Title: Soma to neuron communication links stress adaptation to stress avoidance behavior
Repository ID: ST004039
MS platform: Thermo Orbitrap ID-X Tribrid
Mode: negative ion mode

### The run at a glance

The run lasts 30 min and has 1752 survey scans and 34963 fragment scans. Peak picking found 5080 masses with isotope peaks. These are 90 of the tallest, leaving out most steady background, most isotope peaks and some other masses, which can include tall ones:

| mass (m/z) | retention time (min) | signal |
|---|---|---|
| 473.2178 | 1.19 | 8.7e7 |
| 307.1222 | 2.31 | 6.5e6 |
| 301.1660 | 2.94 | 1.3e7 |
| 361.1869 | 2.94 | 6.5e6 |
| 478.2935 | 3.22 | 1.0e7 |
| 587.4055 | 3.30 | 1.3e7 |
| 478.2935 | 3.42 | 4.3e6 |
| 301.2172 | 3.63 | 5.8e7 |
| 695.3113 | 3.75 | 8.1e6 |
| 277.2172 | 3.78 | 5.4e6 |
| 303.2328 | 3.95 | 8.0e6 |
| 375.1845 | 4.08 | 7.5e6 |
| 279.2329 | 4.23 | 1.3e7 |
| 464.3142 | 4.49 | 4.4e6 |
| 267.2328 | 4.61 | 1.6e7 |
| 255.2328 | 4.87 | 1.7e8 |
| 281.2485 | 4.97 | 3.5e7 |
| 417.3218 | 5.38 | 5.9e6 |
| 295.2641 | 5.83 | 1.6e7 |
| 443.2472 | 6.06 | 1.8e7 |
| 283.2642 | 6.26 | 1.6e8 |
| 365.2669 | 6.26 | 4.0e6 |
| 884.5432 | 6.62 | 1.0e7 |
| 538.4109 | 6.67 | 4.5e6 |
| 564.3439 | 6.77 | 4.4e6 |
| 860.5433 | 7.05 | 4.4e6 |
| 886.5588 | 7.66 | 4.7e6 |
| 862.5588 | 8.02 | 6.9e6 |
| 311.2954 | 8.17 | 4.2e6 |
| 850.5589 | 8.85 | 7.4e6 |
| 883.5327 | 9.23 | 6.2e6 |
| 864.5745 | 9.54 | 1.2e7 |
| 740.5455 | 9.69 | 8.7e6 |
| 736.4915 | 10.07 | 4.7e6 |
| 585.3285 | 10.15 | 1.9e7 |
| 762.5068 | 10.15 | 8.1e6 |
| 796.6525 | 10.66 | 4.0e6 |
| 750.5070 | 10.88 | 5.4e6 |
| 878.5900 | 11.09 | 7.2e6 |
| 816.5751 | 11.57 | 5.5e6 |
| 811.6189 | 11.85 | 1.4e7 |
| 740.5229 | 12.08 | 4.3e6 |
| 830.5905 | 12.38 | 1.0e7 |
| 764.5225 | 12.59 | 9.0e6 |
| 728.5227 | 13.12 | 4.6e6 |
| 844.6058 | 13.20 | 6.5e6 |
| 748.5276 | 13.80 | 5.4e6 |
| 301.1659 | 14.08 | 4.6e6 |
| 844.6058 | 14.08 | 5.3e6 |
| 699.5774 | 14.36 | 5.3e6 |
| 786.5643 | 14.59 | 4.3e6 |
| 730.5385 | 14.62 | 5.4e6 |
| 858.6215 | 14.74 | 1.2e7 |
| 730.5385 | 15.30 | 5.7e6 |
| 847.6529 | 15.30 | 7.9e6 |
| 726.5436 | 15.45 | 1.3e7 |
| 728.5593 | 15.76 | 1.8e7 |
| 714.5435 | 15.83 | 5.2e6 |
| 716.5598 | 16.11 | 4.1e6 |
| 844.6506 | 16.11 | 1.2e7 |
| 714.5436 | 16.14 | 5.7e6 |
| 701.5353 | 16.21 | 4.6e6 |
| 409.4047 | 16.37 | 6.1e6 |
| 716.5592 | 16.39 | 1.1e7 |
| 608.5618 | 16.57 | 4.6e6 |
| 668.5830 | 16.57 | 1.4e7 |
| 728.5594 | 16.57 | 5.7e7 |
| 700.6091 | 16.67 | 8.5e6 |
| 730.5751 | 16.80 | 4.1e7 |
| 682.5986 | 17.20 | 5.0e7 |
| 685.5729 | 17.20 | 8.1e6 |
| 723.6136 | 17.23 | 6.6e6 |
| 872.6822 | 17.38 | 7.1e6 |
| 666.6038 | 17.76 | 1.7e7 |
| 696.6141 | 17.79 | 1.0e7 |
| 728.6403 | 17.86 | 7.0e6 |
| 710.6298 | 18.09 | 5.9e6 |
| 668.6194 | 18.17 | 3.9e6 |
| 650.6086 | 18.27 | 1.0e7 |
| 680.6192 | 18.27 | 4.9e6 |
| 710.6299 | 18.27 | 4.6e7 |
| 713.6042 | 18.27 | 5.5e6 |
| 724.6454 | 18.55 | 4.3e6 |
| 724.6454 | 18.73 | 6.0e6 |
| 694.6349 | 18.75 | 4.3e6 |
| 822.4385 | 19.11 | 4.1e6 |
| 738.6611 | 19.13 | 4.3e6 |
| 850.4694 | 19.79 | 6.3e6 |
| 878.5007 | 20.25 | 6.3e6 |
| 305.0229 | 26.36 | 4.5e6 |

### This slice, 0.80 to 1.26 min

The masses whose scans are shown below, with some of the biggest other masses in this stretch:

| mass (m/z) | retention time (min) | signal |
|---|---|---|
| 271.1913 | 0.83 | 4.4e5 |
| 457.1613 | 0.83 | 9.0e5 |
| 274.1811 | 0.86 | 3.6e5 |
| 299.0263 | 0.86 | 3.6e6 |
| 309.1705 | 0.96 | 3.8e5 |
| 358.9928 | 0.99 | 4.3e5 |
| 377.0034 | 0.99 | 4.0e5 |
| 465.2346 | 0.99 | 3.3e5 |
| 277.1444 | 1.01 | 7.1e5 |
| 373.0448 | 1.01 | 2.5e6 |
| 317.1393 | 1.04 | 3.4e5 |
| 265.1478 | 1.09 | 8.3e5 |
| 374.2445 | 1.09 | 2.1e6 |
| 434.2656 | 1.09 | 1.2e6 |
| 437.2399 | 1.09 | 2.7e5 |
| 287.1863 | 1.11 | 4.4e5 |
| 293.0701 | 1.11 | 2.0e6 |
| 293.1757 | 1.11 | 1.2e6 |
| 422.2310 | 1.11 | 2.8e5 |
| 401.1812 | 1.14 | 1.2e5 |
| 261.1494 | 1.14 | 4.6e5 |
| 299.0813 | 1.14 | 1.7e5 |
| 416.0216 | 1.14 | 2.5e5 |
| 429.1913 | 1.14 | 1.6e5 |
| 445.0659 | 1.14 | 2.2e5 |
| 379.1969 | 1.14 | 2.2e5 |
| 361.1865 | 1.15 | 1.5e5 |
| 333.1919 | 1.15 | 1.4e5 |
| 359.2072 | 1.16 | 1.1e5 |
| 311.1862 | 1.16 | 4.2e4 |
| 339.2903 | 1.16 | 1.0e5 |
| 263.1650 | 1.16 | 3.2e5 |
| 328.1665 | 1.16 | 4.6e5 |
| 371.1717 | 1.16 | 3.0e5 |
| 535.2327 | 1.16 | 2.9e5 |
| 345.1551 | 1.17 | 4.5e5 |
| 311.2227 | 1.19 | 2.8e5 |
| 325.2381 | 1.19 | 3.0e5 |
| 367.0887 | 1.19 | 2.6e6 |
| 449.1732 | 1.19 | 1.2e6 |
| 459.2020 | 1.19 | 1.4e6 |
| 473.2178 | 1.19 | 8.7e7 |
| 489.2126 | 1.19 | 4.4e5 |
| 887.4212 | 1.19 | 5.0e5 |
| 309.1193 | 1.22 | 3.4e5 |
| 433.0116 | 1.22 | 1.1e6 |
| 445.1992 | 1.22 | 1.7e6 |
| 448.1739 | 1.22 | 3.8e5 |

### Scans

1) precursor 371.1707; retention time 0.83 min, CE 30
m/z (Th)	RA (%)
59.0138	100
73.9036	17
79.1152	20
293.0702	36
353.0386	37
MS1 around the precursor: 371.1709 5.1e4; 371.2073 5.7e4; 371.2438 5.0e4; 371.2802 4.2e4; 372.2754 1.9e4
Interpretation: Best ion formula, uncertain: C18H27O8-. Much of the strong signal is not assigned to this ion. The spectrum may be mixed.

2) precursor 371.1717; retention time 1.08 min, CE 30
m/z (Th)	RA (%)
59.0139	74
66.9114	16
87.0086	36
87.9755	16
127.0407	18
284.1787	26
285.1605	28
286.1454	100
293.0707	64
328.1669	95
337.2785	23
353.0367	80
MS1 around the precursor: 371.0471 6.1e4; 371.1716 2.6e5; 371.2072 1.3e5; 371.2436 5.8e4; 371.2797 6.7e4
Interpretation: Best ion formula, uncertain: C18H27O8-. Another ion of the same compound would help confirm this. Much of the strong signal is not assigned to this ion. The spectrum may be mixed.

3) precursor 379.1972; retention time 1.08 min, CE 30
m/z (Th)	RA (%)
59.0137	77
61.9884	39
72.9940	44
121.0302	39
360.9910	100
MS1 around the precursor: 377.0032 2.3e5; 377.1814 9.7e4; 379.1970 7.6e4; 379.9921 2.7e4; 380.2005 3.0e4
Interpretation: Best ion formula, uncertain: C17H31O9-. Another ion of the same compound would help confirm this.
Peak assignments:
  59.0137 = C2H3O2-
  72.9940 = C2HO3-
  121.0302 = C7H5O2-

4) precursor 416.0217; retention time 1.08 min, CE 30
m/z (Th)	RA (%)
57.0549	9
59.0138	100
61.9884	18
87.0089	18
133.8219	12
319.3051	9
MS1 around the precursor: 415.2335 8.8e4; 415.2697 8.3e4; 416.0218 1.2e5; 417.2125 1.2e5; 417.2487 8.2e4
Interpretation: Formula candidates: C14H14N3O8S2- 0.41; C13H10N3O13- 0.26. The spectrum may be mixed.

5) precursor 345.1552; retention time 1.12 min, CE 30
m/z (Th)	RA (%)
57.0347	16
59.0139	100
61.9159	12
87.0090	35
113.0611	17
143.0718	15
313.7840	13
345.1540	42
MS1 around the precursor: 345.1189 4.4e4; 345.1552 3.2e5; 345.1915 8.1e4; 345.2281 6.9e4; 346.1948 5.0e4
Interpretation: The ion is C16H25O8-.
Peak assignments:
  57.0347 = C3H5O-
  59.0139 = C2H3O2-
  87.0090 = C3H3O3-
  113.0611 = C6H9O2-
  143.0718 = C7H11O3-
  345.1540 = C16H25O8- (precursor)

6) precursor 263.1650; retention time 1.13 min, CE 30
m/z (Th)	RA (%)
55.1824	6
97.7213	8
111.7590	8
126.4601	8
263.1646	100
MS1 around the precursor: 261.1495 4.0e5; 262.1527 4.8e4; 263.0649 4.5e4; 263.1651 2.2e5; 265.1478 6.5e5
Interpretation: The ion is C16H23O3-. This scan alone may not settle the call.

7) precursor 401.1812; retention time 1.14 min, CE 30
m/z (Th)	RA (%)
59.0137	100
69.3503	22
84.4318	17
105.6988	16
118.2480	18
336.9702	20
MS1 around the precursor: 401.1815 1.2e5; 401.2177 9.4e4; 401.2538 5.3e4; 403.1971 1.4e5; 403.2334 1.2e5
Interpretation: The ion is C19H29O9-. This scan alone may not settle the call. The spectrum may be mixed.
Peak assignments:
  59.0137 = C2H3O2-

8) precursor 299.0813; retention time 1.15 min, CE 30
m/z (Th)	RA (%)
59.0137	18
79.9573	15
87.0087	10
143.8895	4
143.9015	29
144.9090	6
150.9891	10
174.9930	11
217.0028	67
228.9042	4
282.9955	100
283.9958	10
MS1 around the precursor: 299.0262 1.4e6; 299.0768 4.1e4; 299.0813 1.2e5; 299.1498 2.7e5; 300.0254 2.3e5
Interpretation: No confident match or formula. The spectrum may be mixed.

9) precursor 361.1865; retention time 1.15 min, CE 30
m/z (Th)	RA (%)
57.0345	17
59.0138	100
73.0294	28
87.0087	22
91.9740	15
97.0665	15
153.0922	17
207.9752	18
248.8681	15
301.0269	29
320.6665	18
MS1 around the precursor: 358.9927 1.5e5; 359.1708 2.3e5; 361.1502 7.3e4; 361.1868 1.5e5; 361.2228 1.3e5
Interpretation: The ion is C17H29O8-.
Peak assignments:
  57.0345 = C3H5O-
  59.0138 = C2H3O2-
  73.0294 = C3H5O2-
  87.0087 = C3H3O3-
  97.0665 = C6H9O-
  153.0922 = C9H13O2-

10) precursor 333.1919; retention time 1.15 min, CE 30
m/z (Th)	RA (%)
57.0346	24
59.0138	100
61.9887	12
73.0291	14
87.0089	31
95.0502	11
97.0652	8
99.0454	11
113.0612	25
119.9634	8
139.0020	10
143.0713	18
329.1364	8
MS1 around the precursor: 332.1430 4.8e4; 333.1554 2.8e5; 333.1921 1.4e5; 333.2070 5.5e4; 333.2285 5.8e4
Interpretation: Formula candidates: C16H29O7- 0.69; C17H25N4O3- 0.13. If C16H29O7-: assigned ions: 143.0713 C7H11O3-, 113.0612 C6H9O2-, 99.0454 C5H7O2-, 97.0652 C6H9O-, 95.0502 C6H7O-, 87.0089 C3H3O3-, 73.0291 C3H5O2-, 59.0138 C2H3O2-, 57.0346 C3H5O-. The spectrum may be mixed.

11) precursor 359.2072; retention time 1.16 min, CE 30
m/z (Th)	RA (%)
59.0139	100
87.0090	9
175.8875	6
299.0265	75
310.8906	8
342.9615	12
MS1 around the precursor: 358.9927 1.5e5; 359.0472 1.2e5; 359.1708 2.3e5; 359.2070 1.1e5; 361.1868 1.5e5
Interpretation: Best ion formula, uncertain: C18H31O7-. The spectrum may be mixed.
Peak assignments:
  59.0139 = C2H3O2-
  87.0090 = C3H3O3-

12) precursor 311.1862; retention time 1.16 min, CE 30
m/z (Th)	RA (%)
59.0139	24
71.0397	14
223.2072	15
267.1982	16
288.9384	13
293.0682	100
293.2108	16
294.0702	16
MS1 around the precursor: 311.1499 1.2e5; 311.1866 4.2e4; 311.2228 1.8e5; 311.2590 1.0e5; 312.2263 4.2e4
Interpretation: Best ion formula, uncertain: C17H27O5-. Another ion of the same compound would help confirm this. The spectrum may be mixed.

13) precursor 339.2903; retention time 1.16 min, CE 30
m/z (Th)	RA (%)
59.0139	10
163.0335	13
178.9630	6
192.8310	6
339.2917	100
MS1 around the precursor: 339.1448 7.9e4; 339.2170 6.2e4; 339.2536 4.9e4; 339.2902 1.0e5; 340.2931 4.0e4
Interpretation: Best ion formula, uncertain: C21H39O3-. This scan alone may not settle the call. The spectrum may be mixed.

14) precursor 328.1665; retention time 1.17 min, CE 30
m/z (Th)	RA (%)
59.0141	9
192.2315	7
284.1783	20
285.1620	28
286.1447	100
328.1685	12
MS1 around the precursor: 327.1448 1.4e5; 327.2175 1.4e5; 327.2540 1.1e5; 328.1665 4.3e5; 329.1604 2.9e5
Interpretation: Losses from the precursor: HNCO to 285.1620. Formula candidates: C18H22N3O3- 0.66. If right, neutral C18H23N3O3, [M-H]-. If C18H22N3O3-: peaks explained: 286.1447 C17H20NO3-, 59.0141 C2H3O2-.

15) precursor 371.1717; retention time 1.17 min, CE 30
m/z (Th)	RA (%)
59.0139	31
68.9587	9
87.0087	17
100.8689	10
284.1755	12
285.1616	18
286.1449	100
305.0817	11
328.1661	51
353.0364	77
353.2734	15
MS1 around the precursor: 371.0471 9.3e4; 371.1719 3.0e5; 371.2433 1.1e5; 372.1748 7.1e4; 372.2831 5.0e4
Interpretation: Losses from the precursor: HNCO to 328.1661.

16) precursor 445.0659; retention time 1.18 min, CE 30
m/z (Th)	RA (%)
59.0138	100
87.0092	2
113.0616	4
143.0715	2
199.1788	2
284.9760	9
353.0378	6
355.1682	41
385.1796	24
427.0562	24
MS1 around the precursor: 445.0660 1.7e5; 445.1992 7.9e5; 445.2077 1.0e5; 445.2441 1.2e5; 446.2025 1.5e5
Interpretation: No confident match or formula. The spectrum may be mixed.

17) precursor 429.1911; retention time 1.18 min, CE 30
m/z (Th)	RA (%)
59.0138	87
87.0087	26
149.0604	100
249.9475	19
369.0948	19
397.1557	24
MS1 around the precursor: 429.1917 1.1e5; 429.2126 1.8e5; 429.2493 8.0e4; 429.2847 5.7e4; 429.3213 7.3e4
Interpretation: The ion is C24H29O7-.
Peak assignments:
  59.0138 = C2H3O2-
  87.0087 = C3H3O3-
  149.0604 = C9H9O2-

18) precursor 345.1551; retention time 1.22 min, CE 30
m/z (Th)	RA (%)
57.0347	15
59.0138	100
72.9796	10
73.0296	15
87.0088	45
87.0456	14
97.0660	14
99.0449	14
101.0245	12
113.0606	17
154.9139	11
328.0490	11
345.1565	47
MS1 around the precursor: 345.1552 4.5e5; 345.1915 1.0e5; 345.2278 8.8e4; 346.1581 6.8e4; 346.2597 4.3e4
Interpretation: The ion is C16H25O8-.
Peak assignments:
  57.0347 = C3H5O-
  59.0138 = C2H3O2-
  73.0296 = C3H5O2-
  87.0088 = C3H3O3-
  87.0456 = C4H7O2-
  97.0660 = C6H9O-
  99.0449 = C5H7O2-
  101.0245 = C4H5O3-
  113.0606 = C6H9O2-
  345.1565 = C16H25O8- (precursor)

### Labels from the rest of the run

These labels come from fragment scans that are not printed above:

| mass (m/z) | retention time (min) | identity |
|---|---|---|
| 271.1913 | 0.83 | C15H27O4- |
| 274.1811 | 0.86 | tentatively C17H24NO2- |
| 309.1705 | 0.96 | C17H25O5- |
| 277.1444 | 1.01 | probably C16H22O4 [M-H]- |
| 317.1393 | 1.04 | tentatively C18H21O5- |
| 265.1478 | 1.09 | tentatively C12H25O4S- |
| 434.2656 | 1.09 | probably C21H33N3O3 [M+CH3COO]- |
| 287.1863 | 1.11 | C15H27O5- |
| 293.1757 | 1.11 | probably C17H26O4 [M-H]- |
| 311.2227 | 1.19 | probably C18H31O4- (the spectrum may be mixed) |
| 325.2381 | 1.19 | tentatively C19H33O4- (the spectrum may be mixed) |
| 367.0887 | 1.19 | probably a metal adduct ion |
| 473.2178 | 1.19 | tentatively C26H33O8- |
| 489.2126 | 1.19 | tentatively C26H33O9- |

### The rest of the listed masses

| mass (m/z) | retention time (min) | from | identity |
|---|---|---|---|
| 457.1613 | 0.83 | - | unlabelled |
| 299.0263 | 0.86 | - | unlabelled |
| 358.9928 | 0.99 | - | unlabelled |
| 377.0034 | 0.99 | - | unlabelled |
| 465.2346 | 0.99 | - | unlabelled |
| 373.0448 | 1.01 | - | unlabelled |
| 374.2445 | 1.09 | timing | probably [M-H]- of the molecule that gives 434.2656 (C21H33N3O3) |
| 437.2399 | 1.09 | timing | probably [M+NO3]- of the molecule that gives 434.2656 (C21H33N3O3) |
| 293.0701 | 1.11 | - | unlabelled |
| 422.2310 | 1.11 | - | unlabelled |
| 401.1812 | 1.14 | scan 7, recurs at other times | probably C19H29O9- (the spectrum may be mixed) (perhaps background, or a peak's tail) |
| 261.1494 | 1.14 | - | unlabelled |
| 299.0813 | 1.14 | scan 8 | unlabelled |
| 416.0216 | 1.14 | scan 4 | unlabelled |
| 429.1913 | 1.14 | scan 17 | C24H29O7- |
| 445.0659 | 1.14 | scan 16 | unlabelled |
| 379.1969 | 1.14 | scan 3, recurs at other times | tentatively C17H31O9- (perhaps background, or a peak's tail) |
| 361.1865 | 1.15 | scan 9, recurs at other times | C17H29O8- (perhaps background, or a peak's tail) |
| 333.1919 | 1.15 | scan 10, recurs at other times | unlabelled (perhaps background, or a peak's tail) |
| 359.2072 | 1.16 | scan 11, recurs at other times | tentatively C18H31O7- (the spectrum may be mixed) (perhaps background, or a peak's tail) |
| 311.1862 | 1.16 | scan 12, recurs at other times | tentatively C17H27O5- (the spectrum may be mixed) (perhaps background, or a peak's tail) |
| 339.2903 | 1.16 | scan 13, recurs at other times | tentatively C21H39O3- (the spectrum may be mixed) (perhaps background, or a peak's tail) |
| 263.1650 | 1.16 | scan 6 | probably C16H23O3- |
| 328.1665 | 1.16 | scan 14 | unlabelled |
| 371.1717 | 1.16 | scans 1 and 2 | tentatively C18H27O8- (the spectrum may be mixed) |
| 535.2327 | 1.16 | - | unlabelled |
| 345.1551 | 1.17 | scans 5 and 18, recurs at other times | C16H25O8- (perhaps background, or a peak's tail) |
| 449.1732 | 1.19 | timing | probably [M+Cl]- of the molecule that gives 473.2178 (tentatively C24H30O6) |
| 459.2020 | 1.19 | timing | probably [M+HCOO]- of the molecule that gives 473.2178 (tentatively C24H30O6) |
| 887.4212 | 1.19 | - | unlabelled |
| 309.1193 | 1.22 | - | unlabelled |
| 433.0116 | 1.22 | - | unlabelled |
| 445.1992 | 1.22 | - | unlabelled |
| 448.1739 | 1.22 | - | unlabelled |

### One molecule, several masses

- At 1.09 min, 3 masses probably come from one molecule, C21H33N3O3: 434.2656 [M+CH3COO]-, 374.2445 [M-H]- and 437.2399 [M+NO3]-.
- At 1.19 min, 3 masses probably come from one molecule, C24H30O6: 473.2178 [M+CH3COO]-, 459.2020 [M+HCOO]- and 449.1732 [M+Cl]-.